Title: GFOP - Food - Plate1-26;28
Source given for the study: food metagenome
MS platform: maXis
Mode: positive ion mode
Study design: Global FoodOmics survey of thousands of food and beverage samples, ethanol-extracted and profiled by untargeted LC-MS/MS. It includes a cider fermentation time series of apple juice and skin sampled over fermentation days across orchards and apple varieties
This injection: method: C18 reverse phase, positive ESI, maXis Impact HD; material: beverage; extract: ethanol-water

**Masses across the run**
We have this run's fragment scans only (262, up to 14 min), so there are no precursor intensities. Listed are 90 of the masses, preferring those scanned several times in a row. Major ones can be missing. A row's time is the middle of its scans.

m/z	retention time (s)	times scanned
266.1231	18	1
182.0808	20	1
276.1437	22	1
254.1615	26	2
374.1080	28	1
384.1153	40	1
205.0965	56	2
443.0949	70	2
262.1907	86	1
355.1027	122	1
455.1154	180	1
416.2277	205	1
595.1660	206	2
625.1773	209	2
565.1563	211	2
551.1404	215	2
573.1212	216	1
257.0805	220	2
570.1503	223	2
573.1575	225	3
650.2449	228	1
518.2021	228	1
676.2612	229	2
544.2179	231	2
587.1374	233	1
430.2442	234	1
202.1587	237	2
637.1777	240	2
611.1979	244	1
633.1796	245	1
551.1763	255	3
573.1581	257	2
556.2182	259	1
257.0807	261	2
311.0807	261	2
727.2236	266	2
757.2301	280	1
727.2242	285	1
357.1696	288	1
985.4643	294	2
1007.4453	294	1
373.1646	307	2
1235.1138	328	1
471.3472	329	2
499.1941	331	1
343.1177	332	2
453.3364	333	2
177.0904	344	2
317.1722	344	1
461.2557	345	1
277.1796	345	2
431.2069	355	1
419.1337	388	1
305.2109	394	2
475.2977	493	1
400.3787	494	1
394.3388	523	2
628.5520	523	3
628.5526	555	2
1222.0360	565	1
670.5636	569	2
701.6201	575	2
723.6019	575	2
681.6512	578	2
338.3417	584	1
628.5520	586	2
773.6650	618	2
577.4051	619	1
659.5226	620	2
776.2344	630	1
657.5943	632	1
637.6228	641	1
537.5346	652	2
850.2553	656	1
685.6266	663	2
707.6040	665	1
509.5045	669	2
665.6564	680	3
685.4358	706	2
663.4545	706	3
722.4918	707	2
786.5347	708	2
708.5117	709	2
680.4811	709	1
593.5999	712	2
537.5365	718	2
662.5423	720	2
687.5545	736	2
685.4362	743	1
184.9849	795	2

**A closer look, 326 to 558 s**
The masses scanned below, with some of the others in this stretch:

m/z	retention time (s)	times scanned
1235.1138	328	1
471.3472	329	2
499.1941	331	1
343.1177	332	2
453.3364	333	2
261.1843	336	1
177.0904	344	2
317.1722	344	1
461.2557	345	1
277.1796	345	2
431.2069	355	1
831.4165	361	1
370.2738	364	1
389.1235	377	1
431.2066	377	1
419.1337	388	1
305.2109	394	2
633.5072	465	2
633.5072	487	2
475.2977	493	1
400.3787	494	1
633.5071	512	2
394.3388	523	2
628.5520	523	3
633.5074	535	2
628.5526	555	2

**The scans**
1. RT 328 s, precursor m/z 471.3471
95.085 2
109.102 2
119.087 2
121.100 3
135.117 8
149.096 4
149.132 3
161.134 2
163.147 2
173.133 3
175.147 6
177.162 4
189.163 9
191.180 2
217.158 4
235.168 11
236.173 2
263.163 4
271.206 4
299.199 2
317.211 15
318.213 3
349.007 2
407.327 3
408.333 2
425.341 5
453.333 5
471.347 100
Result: Likely enoxolone, CC1(C(=O)O)CCC2(C)CCC3(C)C(=CC(=O)C4C5(C)CCC(O)C(C)(C)C5CCC43C)C2C1 (C30H46O4, [M+H]+). Confidence 0.84.
Assigned peaks: 471.347: precursor; 453.333: C30H45O3+ (loss of H2O); 425.341: C29H45O2+ (loss of CH2O2); 317.211: C20H29O3+ (loss of C10H18O); 299.199: C20H27O2+ (loss of C10H20O2); 271.206: C19H27O+; 263.163: C16H23O3+; 235.168: C15H23O2+; 217.158: C15H21O+; 189.163: C14H21+; 175.147: C13H19+; 163.147: C12H19+; 149.132: C11H17+; 149.096: C10H13O+; 135.117: C10H15+; 121.100: C9H13+; 109.102: C8H13+; 95.085: C7H11+
Possible structures for C30H46O4 [M+H]+ (probability): 0.84 enoxolone, CC1(C(=O)O)CCC2(C)CCC3(C)C(=CC(=O)C4C5(C)CCC(O)C(C)(C)C5CCC43C)C2C1; 0.16 other

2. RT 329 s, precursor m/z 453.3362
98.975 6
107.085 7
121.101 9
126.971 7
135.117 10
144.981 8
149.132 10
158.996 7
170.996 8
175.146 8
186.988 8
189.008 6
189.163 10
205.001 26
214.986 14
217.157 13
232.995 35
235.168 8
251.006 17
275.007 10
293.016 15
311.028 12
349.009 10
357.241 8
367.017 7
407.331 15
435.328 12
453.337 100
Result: Comes out with scan 1, and together they fit one molecule, C30H46O4, as [M+H]+ there and [M+H-H2O]+ here. That would make the ion C30H45O3+.

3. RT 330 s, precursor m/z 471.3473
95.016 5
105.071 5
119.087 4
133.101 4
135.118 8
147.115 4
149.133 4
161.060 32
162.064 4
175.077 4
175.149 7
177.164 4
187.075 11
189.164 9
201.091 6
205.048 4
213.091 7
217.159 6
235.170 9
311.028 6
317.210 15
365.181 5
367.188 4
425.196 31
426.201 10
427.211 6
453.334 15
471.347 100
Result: Composition C30H47O4+; not identified further. Confidence 1.00.
Assigned peaks: 471.347: precursor; 453.334: C30H45O3+ (loss of H2O); 317.210: C20H29O3+ (loss of C10H18O); 235.170: C15H23O2+; 217.159: C15H21O+; 213.091: C14H13O2+; 205.048: C11H9O4+; 201.091: C13H13O2+; 189.164: C14H21+; 187.075: C12H11O2+; 177.164: C13H21+; 161.060: C10H9O2+; 133.101: C10H13+
Possible structures for C30H46O4 [M+H]+ (probability): 0.28 enoxolone, CC1(C(=O)O)CCC2(C)CCC3(C)C(=CC(=O)C4C5(C)CCC(O)C(C)(C)C5CCC43C)C2C1; 0.05 Obtusilin, CC1CCC2(C(=O)O)CCC3(C)C(=CC(=O)C4C5(C)CCC(O)C(C)(C)C5CCC43C)C2C1C; 0.67 other

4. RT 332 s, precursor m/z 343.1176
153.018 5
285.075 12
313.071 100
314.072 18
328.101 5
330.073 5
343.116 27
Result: 6-Demethoxytangeretin, COc1ccc(-c2cc(=O)c3c(OC)cc(OC)c(OC)c3o2)cc1 or a close isomer (C19H18O6, [M+H]+). Confidence 0.92.
Assigned peaks: 343.116: precursor; 313.071: C17H13O6+ (loss of C2H6); 285.075: C16H13O5+ (loss of C3H6O); 153.018: C7H5O4+ (loss of C12H14O2)
Possible structures for C19H18O6 [M+H]+ (probability): 0.25 6-Demethoxytangeretin, COc1ccc(-c2cc(=O)c3c(OC)cc(OC)c(OC)c3o2)cc1; 0.08 Scutellarein tetramethyl ether, COc1ccc(-c2cc(=O)c3c(OC)c(OC)c(OC)cc3o2)cc1; 0.67 other

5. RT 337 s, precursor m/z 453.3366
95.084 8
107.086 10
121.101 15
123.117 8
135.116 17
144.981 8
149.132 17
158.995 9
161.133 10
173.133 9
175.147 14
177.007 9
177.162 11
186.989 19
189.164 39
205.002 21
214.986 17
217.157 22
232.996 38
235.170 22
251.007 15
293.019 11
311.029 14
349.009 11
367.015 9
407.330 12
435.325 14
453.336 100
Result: Comes out with scan 1, and together they fit one molecule, C30H46O4, as [M+H]+ there and [M+H-H2O]+ here. So this ion is probably C30H45O3+.

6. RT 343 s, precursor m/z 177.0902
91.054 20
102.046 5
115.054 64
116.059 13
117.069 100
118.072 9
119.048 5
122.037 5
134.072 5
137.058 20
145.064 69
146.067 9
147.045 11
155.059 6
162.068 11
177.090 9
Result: Composition C11H13O2+; not identified further. Confidence 1.00.
Assigned peaks: 177.090: precursor; 162.068: C10H10O2+•; 145.064: C10H9O+ (loss of CH4O); 119.048: C8H7O+ (loss of C3H6O); 117.069: C9H9+ (loss of C2H4O2); 115.054: C9H7+ (loss of C2H6O2); 91.054: C7H7+ (loss of C4H6O2)

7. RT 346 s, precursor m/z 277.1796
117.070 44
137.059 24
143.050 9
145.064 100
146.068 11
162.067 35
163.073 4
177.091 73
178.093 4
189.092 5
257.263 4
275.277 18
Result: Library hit: 6-Gingerol; C17H26O4; [M+H-H2O]+; OC(CCCCC)CC(=O)CCc1ccc(O)c(OC)c1.
Assigned peaks: 177.091: C11H13O2+ (loss of C6H12O); 162.067: C10H10O2+•; 145.064: C10H9O+ (loss of C7H16O2); 137.059: C8H9O2+ (loss of C9H16O); 117.070: C9H9+ (loss of C8H16O3)

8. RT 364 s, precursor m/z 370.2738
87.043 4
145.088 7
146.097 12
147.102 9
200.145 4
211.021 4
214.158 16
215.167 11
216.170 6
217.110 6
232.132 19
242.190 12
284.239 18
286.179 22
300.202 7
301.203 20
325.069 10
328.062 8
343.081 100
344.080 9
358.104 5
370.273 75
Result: Ion formula probably C24H36NO2+. A better scan would help confirm this.

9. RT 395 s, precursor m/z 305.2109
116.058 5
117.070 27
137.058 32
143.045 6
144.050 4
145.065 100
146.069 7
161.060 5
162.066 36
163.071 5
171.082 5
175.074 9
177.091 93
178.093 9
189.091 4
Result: Likely 8-Gingerol, CCCCCCCC(O)CC(=O)CCc1ccc(O)c(OC)c1 (C19H30O4, [M+H-H2O]+). Confidence 0.73.
Assigned peaks: 189.091: C12H13O2+ (loss of C7H16O); 177.091: C11H13O2+ (loss of C8H16O); 175.074: C11H11O2+ (loss of C8H18O); 161.060: C10H9O2+ (loss of C9H20O); 145.065: C10H9O+ (loss of C9H20O2); 137.058: C8H9O2+ (piece *Cc1ccc(O)c(OC)c1); 117.070: C9H9+ (loss of C10H20O3)
Possible structures for C19H30O4 [M+H-H2O]+ (probability): 0.73 8-Gingerol, CCCCCCCC(O)CC(=O)CCc1ccc(O)c(OC)c1; 0.27 other

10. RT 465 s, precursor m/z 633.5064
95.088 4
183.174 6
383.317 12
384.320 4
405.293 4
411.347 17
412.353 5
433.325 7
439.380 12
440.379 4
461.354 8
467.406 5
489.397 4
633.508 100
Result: Ion formula probably C37H70NaO6+. This ion alone may not settle the call.

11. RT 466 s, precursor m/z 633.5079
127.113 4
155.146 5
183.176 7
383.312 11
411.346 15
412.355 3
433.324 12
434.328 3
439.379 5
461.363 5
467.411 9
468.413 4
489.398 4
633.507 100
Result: Ion formula probably C37H70NaO6+. This ion alone may not settle the call.

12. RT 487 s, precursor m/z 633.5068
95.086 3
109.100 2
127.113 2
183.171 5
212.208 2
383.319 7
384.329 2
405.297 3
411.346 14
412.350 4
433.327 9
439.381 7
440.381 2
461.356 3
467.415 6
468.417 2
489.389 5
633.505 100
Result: C37H70NaO6+; most likely C37H70O6 as [M+Na]+. No structure assigned. Confidence 0.98.
Assigned peaks: 633.505: precursor; 489.389: C29H54NaO4+ (loss of C8H16O2); 461.356: C27H50NaO4+ (loss of C10H20O2); 433.327: C25H46NaO4+; 411.346: C25H47O4+; 405.297: C23H42NaO4+; 109.100: C8H13+; 95.086: C7H11+

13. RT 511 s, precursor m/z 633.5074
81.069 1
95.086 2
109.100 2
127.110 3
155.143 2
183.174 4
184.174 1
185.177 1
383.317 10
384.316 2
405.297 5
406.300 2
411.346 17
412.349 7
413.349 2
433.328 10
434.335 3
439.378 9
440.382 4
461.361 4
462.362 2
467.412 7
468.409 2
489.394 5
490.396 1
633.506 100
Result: C37H70NaO6+; most likely C37H70O6 as [M+Na]+. No structure assigned. Confidence 0.99. Class: Glycerolipids.
Assigned peaks: 633.506: precursor; 461.361: C27H50NaO4+ (loss of C10H20O2); 439.378: C27H51O4+ (loss of C10H19NaO2); 433.328: C25H46NaO4+; 411.346: C25H47O4+; 405.297: C23H42NaO4+; 383.317: C23H43O4+; 183.174: C12H23O+; 155.143: C10H19O+; 95.086: C7H11+; 81.069: C6H9+

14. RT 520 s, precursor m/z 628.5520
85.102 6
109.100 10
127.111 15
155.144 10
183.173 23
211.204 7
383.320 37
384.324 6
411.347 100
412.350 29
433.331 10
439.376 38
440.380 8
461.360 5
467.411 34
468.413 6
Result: Lipid: TG 34:0 (C37H70O6, [M+NH4]+).
Assigned peaks: 467.411: C29H55O4+ (loss of C8H19NO2); 439.376: C27H51O4+ (loss of C10H23NO2); 411.347: C25H47O4+; 211.204: C14H27O+; 183.173: C12H23O+; 155.144: C10H19O+; 127.111: C8H15O+; 109.100: C8H13+; 85.102: C6H13+

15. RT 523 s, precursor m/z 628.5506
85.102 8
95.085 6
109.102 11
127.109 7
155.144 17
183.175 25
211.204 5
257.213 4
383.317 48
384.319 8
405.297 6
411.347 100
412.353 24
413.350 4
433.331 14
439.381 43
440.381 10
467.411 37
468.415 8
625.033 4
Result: Level 3: TG 34:0 | C37H70O6 | [M+NH4]+.
Assigned peaks: 467.411: C29H55O4+ (loss of C8H19NO2); 411.347: C25H47O4+; 211.204: C14H27O+; 109.102: C8H13+; 95.085: C7H11+; 85.102: C6H13+

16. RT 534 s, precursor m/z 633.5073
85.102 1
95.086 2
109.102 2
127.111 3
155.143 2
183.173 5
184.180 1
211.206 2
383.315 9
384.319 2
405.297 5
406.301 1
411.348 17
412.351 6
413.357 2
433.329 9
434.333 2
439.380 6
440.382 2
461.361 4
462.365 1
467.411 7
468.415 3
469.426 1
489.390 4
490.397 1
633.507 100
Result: C37H70NaO6+; most likely C37H70O6 as [M+Na]+. No structure assigned. Confidence 0.99.
Assigned peaks: 633.507: precursor; 489.390: C29H54NaO4+ (loss of C8H16O2); 469.426: C29H57O4+ (loss of C8H13NaO2); 467.411: C29H55O4+ (loss of C8H15NaO2); 461.361: C27H50NaO4+ (loss of C10H20O2); 433.329: C25H46NaO4+; 411.348: C25H47O4+; 405.297: C23H42NaO4+; 383.315: C23H43O4+; 211.206: C14H27O+; 183.173: C12H23O+; 155.143: C10H19O+; 127.111: C8H15O+; 95.086: C7H11+

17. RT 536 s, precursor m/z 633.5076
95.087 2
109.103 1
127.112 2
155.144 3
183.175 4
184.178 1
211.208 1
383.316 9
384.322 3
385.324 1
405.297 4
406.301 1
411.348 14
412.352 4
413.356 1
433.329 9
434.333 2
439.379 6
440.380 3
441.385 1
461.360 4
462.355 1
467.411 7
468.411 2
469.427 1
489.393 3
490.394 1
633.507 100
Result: C37H70NaO6+; most likely C37H70O6 as [M+Na]+. No structure assigned. Confidence 0.99. Class: Glycerolipids.
Assigned peaks: 633.507: precursor; 489.393: C29H54NaO4+ (loss of C8H16O2); 469.427: C29H57O4+ (loss of C8H13NaO2); 467.411: C29H55O4+ (loss of C8H15NaO2); 461.360: C27H50NaO4+ (loss of C10H20O2); 439.379: C27H51O4+ (loss of C10H19NaO2); 433.329: C25H46NaO4+; 411.348: C25H47O4+; 405.297: C23H42NaO4+; 383.316: C23H43O4+; 183.175: C12H23O+; 127.112: C8H15O+

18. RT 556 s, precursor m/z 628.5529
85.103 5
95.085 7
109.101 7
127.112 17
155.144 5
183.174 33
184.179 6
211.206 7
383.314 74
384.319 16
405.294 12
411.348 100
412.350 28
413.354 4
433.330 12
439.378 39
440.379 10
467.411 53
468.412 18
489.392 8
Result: Level 3: TG 34:0 | C37H70O6 | [M+NH4]+.
Assigned peaks: 439.378: C27H51O4+ (loss of C10H23NO2); 411.348: C25H47O4+; 383.314: C23H43O4+; 183.174: C12H23O+; 127.112: C8H15O+; 109.101: C8H13+; 95.085: C7H11+

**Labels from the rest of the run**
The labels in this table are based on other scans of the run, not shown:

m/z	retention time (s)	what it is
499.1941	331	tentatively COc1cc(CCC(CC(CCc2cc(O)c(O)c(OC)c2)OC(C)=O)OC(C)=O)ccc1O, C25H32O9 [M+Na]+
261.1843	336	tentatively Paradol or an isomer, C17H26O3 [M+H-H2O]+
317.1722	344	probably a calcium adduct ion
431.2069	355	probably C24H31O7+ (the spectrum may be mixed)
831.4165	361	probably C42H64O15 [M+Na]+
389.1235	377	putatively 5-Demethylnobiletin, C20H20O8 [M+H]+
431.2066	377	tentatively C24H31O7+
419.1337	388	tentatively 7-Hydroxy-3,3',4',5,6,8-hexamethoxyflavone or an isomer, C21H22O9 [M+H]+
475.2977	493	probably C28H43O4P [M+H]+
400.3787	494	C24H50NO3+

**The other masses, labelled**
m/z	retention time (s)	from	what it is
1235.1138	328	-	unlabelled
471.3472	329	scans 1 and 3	likely enoxolone, C30H46O4 [M+H]+
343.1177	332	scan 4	6-Demethoxytangeretin or an isomer, C19H18O6 [M+H]+
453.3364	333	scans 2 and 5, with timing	probably [M+H-H2O]+ of the molecule that gives 471.3472 (likely enoxolone)
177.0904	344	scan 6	C11H13O2+
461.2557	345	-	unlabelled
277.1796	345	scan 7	putatively 6-Gingerol, C17H26O4 [M+H-H2O]+
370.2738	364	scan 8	tentatively C24H36NO2+
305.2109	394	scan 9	likely 8-Gingerol, C19H30O4 [M+H-H2O]+
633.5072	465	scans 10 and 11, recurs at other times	tentatively C37H70NaO6+ (perhaps background, or a peak's tail)
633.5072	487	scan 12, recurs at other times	probably C37H70O6 [M+Na]+ (perhaps background, or a peak's tail)
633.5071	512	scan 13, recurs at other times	probably C37H70O6 [M+Na]+ (perhaps background, or a peak's tail)
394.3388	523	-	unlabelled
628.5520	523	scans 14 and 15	TG 34:0, C37H70O6 [M+NH4]+
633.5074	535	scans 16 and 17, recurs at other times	probably C37H70O6 [M+Na]+ (perhaps background, or a peak's tail)
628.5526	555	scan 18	TG 34:0, C37H70O6 [M+NH4]+

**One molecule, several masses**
- At 329 s, 2 masses probably come from one molecule, likely enoxolone (C30H46O4): 471.3472 [M+H]+ and 453.3364 [M+H-H2O]+.